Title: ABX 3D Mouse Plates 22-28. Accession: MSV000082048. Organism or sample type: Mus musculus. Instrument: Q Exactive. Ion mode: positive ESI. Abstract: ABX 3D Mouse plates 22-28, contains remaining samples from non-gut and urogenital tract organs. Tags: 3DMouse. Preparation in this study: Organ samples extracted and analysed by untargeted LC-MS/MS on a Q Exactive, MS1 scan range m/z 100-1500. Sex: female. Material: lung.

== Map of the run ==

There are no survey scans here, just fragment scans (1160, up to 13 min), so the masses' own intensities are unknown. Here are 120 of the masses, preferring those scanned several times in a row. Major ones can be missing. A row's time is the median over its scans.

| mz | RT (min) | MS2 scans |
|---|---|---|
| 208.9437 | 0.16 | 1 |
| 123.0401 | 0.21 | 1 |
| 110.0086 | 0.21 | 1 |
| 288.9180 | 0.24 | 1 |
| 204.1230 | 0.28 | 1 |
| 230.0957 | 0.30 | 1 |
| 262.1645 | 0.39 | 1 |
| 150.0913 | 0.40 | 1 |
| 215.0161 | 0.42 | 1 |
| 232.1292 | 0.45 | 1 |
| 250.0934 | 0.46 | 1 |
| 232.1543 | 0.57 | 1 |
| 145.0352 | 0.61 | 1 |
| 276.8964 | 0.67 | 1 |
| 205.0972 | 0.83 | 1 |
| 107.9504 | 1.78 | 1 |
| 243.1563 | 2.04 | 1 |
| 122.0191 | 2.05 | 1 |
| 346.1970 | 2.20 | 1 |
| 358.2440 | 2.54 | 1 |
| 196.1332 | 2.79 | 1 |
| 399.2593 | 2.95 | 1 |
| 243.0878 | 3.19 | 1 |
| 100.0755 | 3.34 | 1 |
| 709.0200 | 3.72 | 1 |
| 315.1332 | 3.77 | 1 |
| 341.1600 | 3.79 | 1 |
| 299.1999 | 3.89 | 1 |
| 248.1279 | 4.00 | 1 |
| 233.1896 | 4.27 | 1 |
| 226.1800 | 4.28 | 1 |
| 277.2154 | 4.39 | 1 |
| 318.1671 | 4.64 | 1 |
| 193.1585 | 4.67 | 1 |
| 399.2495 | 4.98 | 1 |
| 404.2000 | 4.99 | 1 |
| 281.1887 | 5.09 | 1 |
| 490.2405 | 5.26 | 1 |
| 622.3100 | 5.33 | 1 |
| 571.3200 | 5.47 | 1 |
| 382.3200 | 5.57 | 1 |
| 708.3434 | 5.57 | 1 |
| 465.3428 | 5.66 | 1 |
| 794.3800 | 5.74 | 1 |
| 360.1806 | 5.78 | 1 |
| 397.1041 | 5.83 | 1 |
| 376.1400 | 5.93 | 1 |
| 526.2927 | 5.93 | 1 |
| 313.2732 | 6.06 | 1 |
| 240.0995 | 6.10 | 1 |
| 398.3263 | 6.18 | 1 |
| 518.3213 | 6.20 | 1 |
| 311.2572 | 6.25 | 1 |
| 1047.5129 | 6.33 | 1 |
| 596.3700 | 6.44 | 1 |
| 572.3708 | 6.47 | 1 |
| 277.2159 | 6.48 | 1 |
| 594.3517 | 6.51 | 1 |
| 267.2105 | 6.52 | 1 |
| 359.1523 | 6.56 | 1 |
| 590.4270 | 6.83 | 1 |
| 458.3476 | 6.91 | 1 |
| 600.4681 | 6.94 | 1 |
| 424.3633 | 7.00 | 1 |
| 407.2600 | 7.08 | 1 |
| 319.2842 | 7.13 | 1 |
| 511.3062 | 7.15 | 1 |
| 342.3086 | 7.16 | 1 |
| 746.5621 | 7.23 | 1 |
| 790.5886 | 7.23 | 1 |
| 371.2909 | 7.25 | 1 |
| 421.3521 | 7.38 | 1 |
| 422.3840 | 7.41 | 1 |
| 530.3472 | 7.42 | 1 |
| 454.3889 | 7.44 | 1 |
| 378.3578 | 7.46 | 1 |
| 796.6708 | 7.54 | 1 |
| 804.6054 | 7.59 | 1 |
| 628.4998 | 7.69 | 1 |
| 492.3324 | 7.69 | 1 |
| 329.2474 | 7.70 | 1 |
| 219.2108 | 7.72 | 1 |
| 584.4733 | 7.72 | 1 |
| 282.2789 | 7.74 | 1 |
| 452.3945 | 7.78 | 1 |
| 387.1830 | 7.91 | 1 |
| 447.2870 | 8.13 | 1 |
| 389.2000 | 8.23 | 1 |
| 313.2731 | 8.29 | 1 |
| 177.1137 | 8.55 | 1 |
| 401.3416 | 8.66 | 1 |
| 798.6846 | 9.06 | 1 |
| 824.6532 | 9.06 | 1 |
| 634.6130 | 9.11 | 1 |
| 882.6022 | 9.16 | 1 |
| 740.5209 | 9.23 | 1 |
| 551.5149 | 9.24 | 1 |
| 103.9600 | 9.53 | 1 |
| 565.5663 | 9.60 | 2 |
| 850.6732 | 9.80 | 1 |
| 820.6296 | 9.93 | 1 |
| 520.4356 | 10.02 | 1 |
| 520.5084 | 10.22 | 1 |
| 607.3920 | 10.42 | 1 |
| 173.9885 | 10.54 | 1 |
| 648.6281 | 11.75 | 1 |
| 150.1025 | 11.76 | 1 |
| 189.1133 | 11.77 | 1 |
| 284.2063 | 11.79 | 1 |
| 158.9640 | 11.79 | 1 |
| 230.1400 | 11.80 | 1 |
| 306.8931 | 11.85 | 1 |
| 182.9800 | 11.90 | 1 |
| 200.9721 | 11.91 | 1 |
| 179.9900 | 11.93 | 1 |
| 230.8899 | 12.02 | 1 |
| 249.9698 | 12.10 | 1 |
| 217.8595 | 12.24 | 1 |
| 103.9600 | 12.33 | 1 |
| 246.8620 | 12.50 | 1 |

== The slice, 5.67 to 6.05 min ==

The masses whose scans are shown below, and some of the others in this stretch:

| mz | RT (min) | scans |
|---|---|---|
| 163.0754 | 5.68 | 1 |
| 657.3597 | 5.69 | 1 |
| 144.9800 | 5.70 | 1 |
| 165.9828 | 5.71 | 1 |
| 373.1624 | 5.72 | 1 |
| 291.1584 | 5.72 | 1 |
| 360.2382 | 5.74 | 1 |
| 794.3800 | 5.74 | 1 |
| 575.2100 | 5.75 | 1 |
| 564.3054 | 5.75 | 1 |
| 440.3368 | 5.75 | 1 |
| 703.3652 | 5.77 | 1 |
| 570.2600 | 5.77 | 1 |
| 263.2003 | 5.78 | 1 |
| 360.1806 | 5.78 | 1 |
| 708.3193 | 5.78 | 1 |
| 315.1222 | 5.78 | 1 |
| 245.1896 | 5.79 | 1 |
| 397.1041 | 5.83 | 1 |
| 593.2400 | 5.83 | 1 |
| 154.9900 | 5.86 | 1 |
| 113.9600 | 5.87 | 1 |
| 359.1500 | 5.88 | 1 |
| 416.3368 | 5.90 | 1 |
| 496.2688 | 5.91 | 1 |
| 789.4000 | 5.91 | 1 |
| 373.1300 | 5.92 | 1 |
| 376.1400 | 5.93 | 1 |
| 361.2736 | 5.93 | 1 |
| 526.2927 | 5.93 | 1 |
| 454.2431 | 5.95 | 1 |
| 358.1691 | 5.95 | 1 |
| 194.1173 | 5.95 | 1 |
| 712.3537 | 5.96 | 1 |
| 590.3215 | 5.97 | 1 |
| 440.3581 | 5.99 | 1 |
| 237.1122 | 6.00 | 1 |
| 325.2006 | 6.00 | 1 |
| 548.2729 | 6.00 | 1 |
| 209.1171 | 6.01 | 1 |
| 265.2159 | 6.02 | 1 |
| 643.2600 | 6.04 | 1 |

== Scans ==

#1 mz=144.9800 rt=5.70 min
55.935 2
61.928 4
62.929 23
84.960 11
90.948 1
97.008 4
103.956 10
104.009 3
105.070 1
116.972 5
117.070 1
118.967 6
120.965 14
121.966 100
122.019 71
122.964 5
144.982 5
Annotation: Likely inorganic or metal-containing ion.

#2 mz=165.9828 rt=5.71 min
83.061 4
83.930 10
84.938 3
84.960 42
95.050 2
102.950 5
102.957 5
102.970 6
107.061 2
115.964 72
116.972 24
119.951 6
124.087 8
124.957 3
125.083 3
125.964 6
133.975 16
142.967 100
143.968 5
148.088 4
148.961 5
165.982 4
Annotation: Likely inorganic or metal-containing ion.

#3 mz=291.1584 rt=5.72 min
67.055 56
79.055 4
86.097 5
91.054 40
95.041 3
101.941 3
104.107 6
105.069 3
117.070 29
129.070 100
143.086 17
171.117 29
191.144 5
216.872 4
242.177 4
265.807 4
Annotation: C17H23O4+; most likely C17H22O4 as [M+H]+. No structure assigned.
Peak formulas, by exact mass: 67.055: C5H7+; 91.054: C7H7+; 117.070: C9H9+; 129.070: C10H9+; 143.086: C11H11+; 171.117: C13H15+

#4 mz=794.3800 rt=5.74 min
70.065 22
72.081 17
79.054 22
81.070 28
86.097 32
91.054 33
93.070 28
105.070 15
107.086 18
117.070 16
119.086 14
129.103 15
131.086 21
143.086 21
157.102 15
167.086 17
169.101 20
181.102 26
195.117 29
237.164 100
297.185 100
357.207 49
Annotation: Small ions: 169.101 C13H13+, 157.102 C12H13+, 143.086 C11H11+, 131.086 C10H11+, 129.103 C6H13N2O+, 119.086 C9H11+, 117.070 C9H9+, 107.086 C8H11+, 105.070 C8H9+, 93.070 C7H9+, 91.054 C7H7+, 86.097 C5H12N+, 81.070 C6H9+, 79.054 C6H7+, 72.081 C4H10N+, 70.065 C4H8N+. Formula: undetermined. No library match.

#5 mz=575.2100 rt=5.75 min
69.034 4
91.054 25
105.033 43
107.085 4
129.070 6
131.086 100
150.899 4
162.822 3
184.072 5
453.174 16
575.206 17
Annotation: Formula candidates: C27H36NaO12+ 0.67; C29H35O12+ 0.21. Top candidate: [M+Na]+ of C27H36O12. Assuming C27H36NaO12+: assigned ions: 131.086 C10H11+, 129.070 C10H9+, 107.085 C8H11+, 105.033 C7H5O+, 91.054 C7H7+, 69.034 C4H5O+. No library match.

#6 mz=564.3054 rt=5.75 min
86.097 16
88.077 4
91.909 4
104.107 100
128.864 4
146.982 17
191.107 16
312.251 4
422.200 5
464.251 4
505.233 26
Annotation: A weak lead: LPC 20:5, C28H48NO7P, [M+Na]+.
Peak formulas, by exact mass: 86.097: C5H12N+; 88.077: C4H10NO+; 104.107: C5H14NO+; 146.982: C2H5NaO4P+; 191.107: C12H15O2+; 312.251: C16H35NNaO3+; 505.233: C25H39NaO7P+

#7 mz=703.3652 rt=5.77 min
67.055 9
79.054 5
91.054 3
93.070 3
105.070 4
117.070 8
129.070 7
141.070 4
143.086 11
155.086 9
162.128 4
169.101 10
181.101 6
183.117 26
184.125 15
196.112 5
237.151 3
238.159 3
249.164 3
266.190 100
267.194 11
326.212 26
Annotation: Small ions: 169.101 C13H13+, 155.086 C12H11+, 143.086 C11H11+, 129.070 C10H9+, 117.070 C9H9+, 79.054 C6H7+, 67.055 C5H7+. Formula: undetermined. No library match.

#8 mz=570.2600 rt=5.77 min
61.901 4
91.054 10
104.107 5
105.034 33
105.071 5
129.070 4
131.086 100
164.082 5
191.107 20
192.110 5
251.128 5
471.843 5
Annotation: Small ions: 131.086 C10H11+, 104.107 C5H14NO+, 91.054 C7H7+. Formula candidates: C33H36N3O6+ 0.27. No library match.

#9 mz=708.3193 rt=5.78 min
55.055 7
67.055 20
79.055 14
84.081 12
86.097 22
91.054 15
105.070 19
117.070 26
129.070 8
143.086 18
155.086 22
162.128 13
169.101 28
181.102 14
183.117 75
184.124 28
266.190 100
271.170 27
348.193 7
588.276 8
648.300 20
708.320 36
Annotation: Losses from the precursor: C2H4O2 to 648.300. Small ions: 169.101 C13H13+, 162.128 C11H16N+, 155.086 C12H11+, 143.086 C11H11+, 129.070 C10H9+, 117.070 C9H9+, 105.070 C8H9+, 91.054 C7H7+, 86.097 C5H12N+, 84.081 C5H10N+, 79.055 C6H7+, 67.055 C5H7+, 55.055 C4H7+. Formula candidates: C28H55NO17P+ 0.29; C30H50N3O16+ 0.10. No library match.

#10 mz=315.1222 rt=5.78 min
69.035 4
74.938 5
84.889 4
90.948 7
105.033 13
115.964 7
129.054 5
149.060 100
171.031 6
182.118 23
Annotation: [M+H]+ of C18H18O5, probably Diethylene glycol dibenzoate, O=C(OCCOCCOC(=O)c1ccccc1)c1ccccc1.
Peak formulas, by exact mass: 105.033: C7H5O+ benzoyl; 129.054: C6H9O3+; 149.060: C9H9O2+ (piece *CCOC(=O)c1ccccc1)
Possible structures for C18H18O5 [M+H]+ (probability): Diethylene glycol dibenzoate, O=C(OCCOCCOC(=O)c1ccccc1)c1ccccc1: 0.71; not listed: 0.29

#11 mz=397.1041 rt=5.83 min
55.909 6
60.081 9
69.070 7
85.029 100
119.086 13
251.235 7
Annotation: Tentative composition C20H22KO6+. This ion alone may not settle the call.
Peak formulas, by exact mass: 69.070: C5H9+; 85.029: C4H5O2+; 119.086: C9H11+

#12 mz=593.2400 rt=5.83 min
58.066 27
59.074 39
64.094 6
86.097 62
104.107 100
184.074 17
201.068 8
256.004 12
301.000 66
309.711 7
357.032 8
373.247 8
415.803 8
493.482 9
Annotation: Small ions: 104.107 C5H14NO+, 86.097 C5H12N+, 58.066 C3H8N+. Formula: undetermined. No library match.

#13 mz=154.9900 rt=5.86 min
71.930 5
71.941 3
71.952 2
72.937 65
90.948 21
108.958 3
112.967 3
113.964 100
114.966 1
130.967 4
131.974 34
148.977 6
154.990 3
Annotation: Likely inorganic or metal-containing ion.

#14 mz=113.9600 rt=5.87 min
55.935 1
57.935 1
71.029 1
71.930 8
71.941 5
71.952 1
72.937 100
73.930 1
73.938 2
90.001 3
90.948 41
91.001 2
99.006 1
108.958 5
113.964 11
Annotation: Likely inorganic or metal-containing ion.

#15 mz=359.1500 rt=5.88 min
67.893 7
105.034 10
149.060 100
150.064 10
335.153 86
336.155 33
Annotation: Tentative composition C20H23O6+. A better scan would help confirm this.

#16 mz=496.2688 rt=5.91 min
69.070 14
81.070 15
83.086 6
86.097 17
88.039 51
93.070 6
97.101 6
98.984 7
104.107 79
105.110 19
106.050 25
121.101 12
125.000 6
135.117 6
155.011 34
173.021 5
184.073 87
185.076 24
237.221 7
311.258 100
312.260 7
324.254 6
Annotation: A weak lead: LPS 16:1, C22H42NO9P, [M+H]+.
Peak formulas, by exact mass: 69.070: C5H9+; 81.070: C6H9+; 83.086: C6H11+; 86.097: C5H12N+; 88.039: C3H6NO2+; 93.070: C7H9+; 97.101: C7H13+; 98.984: H4O4P+; 104.107: C5H14NO+; 106.050: C3H8NO3+; 121.101: C9H13+; 125.000: C2H6O4P+; 135.117: C10H15+; 155.011: C3H8O5P+; 173.021: C3H10O6P+; 184.073: C5H15NO4P+; 237.221: C16H29O+; 311.258: C19H35O3+; 324.254: C19H34NO3+

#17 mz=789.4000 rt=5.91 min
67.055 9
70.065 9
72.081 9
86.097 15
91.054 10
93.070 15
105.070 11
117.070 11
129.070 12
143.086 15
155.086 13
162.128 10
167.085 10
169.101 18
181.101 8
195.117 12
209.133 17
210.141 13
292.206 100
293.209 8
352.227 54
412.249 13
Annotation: Small ions: 169.101 C13H13+, 162.128 C11H16N+, 155.086 C12H11+, 143.086 C11H11+, 129.070 C10H9+, 117.070 C9H9+, 105.070 C8H9+, 93.070 C7H9+, 91.054 C7H7+, 86.097 C5H12N+, 72.081 C4H10N+, 70.065 C4H8N+, 67.055 C5H7+. Formula: undetermined. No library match.

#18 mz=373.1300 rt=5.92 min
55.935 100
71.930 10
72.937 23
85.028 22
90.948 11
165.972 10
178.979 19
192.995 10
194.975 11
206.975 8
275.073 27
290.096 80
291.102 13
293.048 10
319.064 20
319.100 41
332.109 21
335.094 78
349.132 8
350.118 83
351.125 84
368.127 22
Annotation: Reads as iron adduct ion (FeC17H28NO3Na+).

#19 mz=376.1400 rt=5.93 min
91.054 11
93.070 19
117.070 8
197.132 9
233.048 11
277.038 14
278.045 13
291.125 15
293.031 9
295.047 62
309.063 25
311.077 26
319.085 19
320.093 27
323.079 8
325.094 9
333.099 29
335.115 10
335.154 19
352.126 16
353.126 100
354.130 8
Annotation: Small ions: 117.070 C9H9+, 93.070 C7H9+, 91.054 C7H7+. Formula: undetermined. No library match.

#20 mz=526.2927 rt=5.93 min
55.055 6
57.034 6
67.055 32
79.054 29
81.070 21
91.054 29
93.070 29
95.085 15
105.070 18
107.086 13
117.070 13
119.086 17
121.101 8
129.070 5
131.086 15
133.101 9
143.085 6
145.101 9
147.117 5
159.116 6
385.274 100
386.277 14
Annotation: LPE 22:6, C27H44NO7P, [M+H]+; lysophosphatidylethanolamine by its class-specific fragments. The chain is known only by its carbons and double bonds.
Peak formulas, by exact mass: 55.055: C4H7+; 57.034: C3H5O+; 67.055: C5H7+; 79.054: C6H7+; 81.070: C6H9+; 91.054: C7H7+; 93.070: C7H9+; 95.085: C7H11+; 105.070: C8H9+; 107.086: C8H11+; 117.070: C9H9+; 119.086: C9H11+; 121.101: C9H13+; 129.070: C10H9+; 131.086: C10H11+; 133.101: C10H13+; 143.085: C11H11+; 145.101: C11H13+; 147.117: C11H15+; 159.116: C12H15+; 385.274: C25H37O3+

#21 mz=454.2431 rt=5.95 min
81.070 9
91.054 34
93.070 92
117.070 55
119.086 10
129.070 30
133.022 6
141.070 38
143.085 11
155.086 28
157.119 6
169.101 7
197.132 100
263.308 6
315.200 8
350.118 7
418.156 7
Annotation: C23H36NO8+; most likely C23H32O8 as [M+NH4]+. No structure assigned.
Peak formulas, by exact mass: 81.070: C6H9+; 91.054: C7H7+; 93.070: C7H9+; 117.070: C9H9+; 119.086: C9H11+; 129.070: C10H9+; 141.070: C11H9+; 143.085: C11H11+; 155.086: C12H11+; 169.101: C13H13+; 197.132: C15H17+

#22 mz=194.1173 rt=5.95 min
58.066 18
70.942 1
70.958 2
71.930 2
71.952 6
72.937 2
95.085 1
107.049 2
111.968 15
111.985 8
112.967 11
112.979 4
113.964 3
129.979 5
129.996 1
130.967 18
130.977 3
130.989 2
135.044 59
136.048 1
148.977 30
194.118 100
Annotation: [M]+ of C11H16NO2; best candidate, uncertain: (4-carboxyphenyl)methyl-trimethylazanium, C[N+](C)(C)Cc1ccc(C(=O)O)cc1.

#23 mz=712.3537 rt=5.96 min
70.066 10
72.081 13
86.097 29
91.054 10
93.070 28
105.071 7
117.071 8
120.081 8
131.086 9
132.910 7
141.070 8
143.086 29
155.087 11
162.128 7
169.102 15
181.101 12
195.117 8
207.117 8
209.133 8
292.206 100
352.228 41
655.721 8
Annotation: Small ions: 162.128 C11H16N+, 141.070 C11H9+, 131.086 C10H11+, 120.081 C8H10N+, 93.070 C7H9+, 91.054 C7H7+, 86.097 C5H12N+, 72.081 C4H10N+, 70.066 C4H8N+. Formula: undetermined. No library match.

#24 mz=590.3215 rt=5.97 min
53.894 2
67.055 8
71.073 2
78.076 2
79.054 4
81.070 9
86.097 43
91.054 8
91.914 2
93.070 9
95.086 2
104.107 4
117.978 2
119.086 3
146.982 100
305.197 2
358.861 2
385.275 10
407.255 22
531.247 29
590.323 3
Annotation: A weak lead: LPC 22:6, C30H50NO7P, [M+Na]+.
Peak formulas, by exact mass: 67.055: C5H7+; 81.070: C6H9+; 86.097: C5H12N+; 91.054: C7H7+; 93.070: C7H9+; 146.982: C2H5NaO4P+; 385.275: C25H37O3+; 531.247: C27H41NaO7P+; 590.323: C30H50NNaO7P+ (precursor)

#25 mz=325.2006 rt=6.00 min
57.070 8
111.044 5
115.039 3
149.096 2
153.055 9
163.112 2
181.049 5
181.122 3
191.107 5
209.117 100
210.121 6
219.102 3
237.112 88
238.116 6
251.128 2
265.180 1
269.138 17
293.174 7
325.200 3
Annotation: C18H29O5+; most likely C18H28O5 as [M+H]+. No structure assigned.
Peak formulas, by exact mass: 57.070: C4H9+; 111.044: C6H7O2+; 153.055: C8H9O3+; 181.049: C9H9O4+; 191.107: C12H15O2+; 209.117: C12H17O3+; 237.112: C13H17O4+; 269.138: C14H21O5+; 293.174: C17H25O4+; 325.200: C18H29O5+ (precursor)

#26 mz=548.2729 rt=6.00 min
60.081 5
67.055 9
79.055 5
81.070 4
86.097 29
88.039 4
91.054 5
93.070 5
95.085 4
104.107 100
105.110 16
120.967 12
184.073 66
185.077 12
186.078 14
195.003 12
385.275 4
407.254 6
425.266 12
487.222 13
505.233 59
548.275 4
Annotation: Comes out with scan 20, and the two masses fit one molecule, C27H44NO7P, as [M+H]+ there and [M+Na]+ here. So this ion is probably C27H44NNaO7P+.
Peak formulas, by exact mass: 60.081: C3H10N+; 67.055: C5H7+; 79.055: C6H7+; 81.070: C6H9+; 86.097: C5H12N+; 91.054: C7H7+; 93.070: C7H9+; 104.107: C5H14NO+; 195.003: C3H9NaO6P+; 385.275: C25H37O3+; 487.222: C25H37NaO6P+; 505.233: C25H39NaO7P+; 548.275: C27H44NNaO7P+ (precursor)

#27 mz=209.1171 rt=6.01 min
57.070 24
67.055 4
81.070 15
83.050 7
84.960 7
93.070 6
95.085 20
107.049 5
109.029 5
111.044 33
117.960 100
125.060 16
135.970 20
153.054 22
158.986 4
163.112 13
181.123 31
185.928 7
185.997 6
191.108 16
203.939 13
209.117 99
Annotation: Composition C12H17O3+; not identified further.
Peak formulas, by exact mass: 57.070: C4H9+; 67.055: C5H7+; 81.070: C6H9+; 83.050: C5H7O+; 93.070: C7H9+; 95.085: C7H11+; 107.049: C7H7O+; 109.029: C6H5O2+; 111.044: C6H7O2+; 125.060: C7H9O2+; 153.054: C8H9O3+; 163.112: C11H15O+; 181.123: C11H17O2+; 209.117: C12H17O3+ (precursor)

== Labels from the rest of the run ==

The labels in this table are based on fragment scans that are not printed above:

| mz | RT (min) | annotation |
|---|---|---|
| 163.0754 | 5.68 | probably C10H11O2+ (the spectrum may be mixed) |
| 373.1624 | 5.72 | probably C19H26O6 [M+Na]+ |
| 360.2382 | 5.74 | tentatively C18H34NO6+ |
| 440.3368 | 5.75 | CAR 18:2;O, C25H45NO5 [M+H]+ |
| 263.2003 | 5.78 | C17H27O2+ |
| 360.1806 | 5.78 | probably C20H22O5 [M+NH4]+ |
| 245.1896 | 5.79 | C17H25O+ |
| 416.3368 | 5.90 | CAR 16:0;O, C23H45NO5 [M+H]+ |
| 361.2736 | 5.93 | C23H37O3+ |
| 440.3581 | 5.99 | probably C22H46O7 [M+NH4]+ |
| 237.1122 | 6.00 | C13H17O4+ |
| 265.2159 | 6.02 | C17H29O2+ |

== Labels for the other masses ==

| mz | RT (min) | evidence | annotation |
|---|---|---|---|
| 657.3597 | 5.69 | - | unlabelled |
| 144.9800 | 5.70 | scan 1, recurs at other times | probably an inorganic or metal-containing ion (perhaps background, or a peak's tail) |
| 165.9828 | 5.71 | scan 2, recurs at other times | probably an inorganic or metal-containing ion (perhaps background, or a peak's tail) |
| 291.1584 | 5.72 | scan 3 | probably C17H22O4 [M+H]+ |
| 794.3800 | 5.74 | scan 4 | unlabelled |
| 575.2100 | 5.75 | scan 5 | unlabelled |
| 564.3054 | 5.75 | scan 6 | tentatively LPC 20:5, C28H48NO7P [M+Na]+ |
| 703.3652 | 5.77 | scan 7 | unlabelled |
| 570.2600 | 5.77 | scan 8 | unlabelled |
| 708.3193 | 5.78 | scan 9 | unlabelled |
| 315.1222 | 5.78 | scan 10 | likely Diethylene glycol dibenzoate, C18H18O5 [M+H]+, usually a lab contaminant |
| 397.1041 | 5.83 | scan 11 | tentatively C20H22KO6+ |
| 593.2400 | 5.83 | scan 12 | unlabelled |
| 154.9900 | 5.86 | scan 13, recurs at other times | probably an inorganic or metal-containing ion (perhaps background, or a peak's tail) |
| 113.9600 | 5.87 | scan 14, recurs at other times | probably an inorganic or metal-containing ion (perhaps background, or a peak's tail) |
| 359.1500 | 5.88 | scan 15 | tentatively C20H23O6+ |
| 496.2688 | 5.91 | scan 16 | tentatively LPS 16:1, C22H42NO9P [M+H]+ |
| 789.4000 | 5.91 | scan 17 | unlabelled |
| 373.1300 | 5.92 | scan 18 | probably an iron adduct ion |
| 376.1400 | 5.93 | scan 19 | unlabelled |
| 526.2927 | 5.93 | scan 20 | LPE 22:6, C27H44NO7P [M+H]+ |
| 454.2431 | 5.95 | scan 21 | probably C23H32O8 [M+NH4]+ |
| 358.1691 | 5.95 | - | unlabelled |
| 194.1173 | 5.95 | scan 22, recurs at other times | tentatively (4-carboxyphenyl)methyl-trimethylazanium, C11H16NO2 [M]+, usually a lab contaminant (perhaps background, or a peak's tail) |
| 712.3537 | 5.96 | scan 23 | unlabelled |
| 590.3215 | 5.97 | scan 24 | tentatively LPC 22:6, C30H50NO7P [M+Na]+ |
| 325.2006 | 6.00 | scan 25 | probably C18H28O5 [M+H]+ |
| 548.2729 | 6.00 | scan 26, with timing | probably [M+Na]+ of the molecule that gives 526.2927 (LPE 22:6) |
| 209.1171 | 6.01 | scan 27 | C12H17O3+ |
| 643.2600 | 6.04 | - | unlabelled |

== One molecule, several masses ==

- At 5.93 min, 2 masses probably come from one molecule, LPE 22:6 (C27H44NO7P): 526.2927 [M+H]+ and 548.2729 [M+Na]+.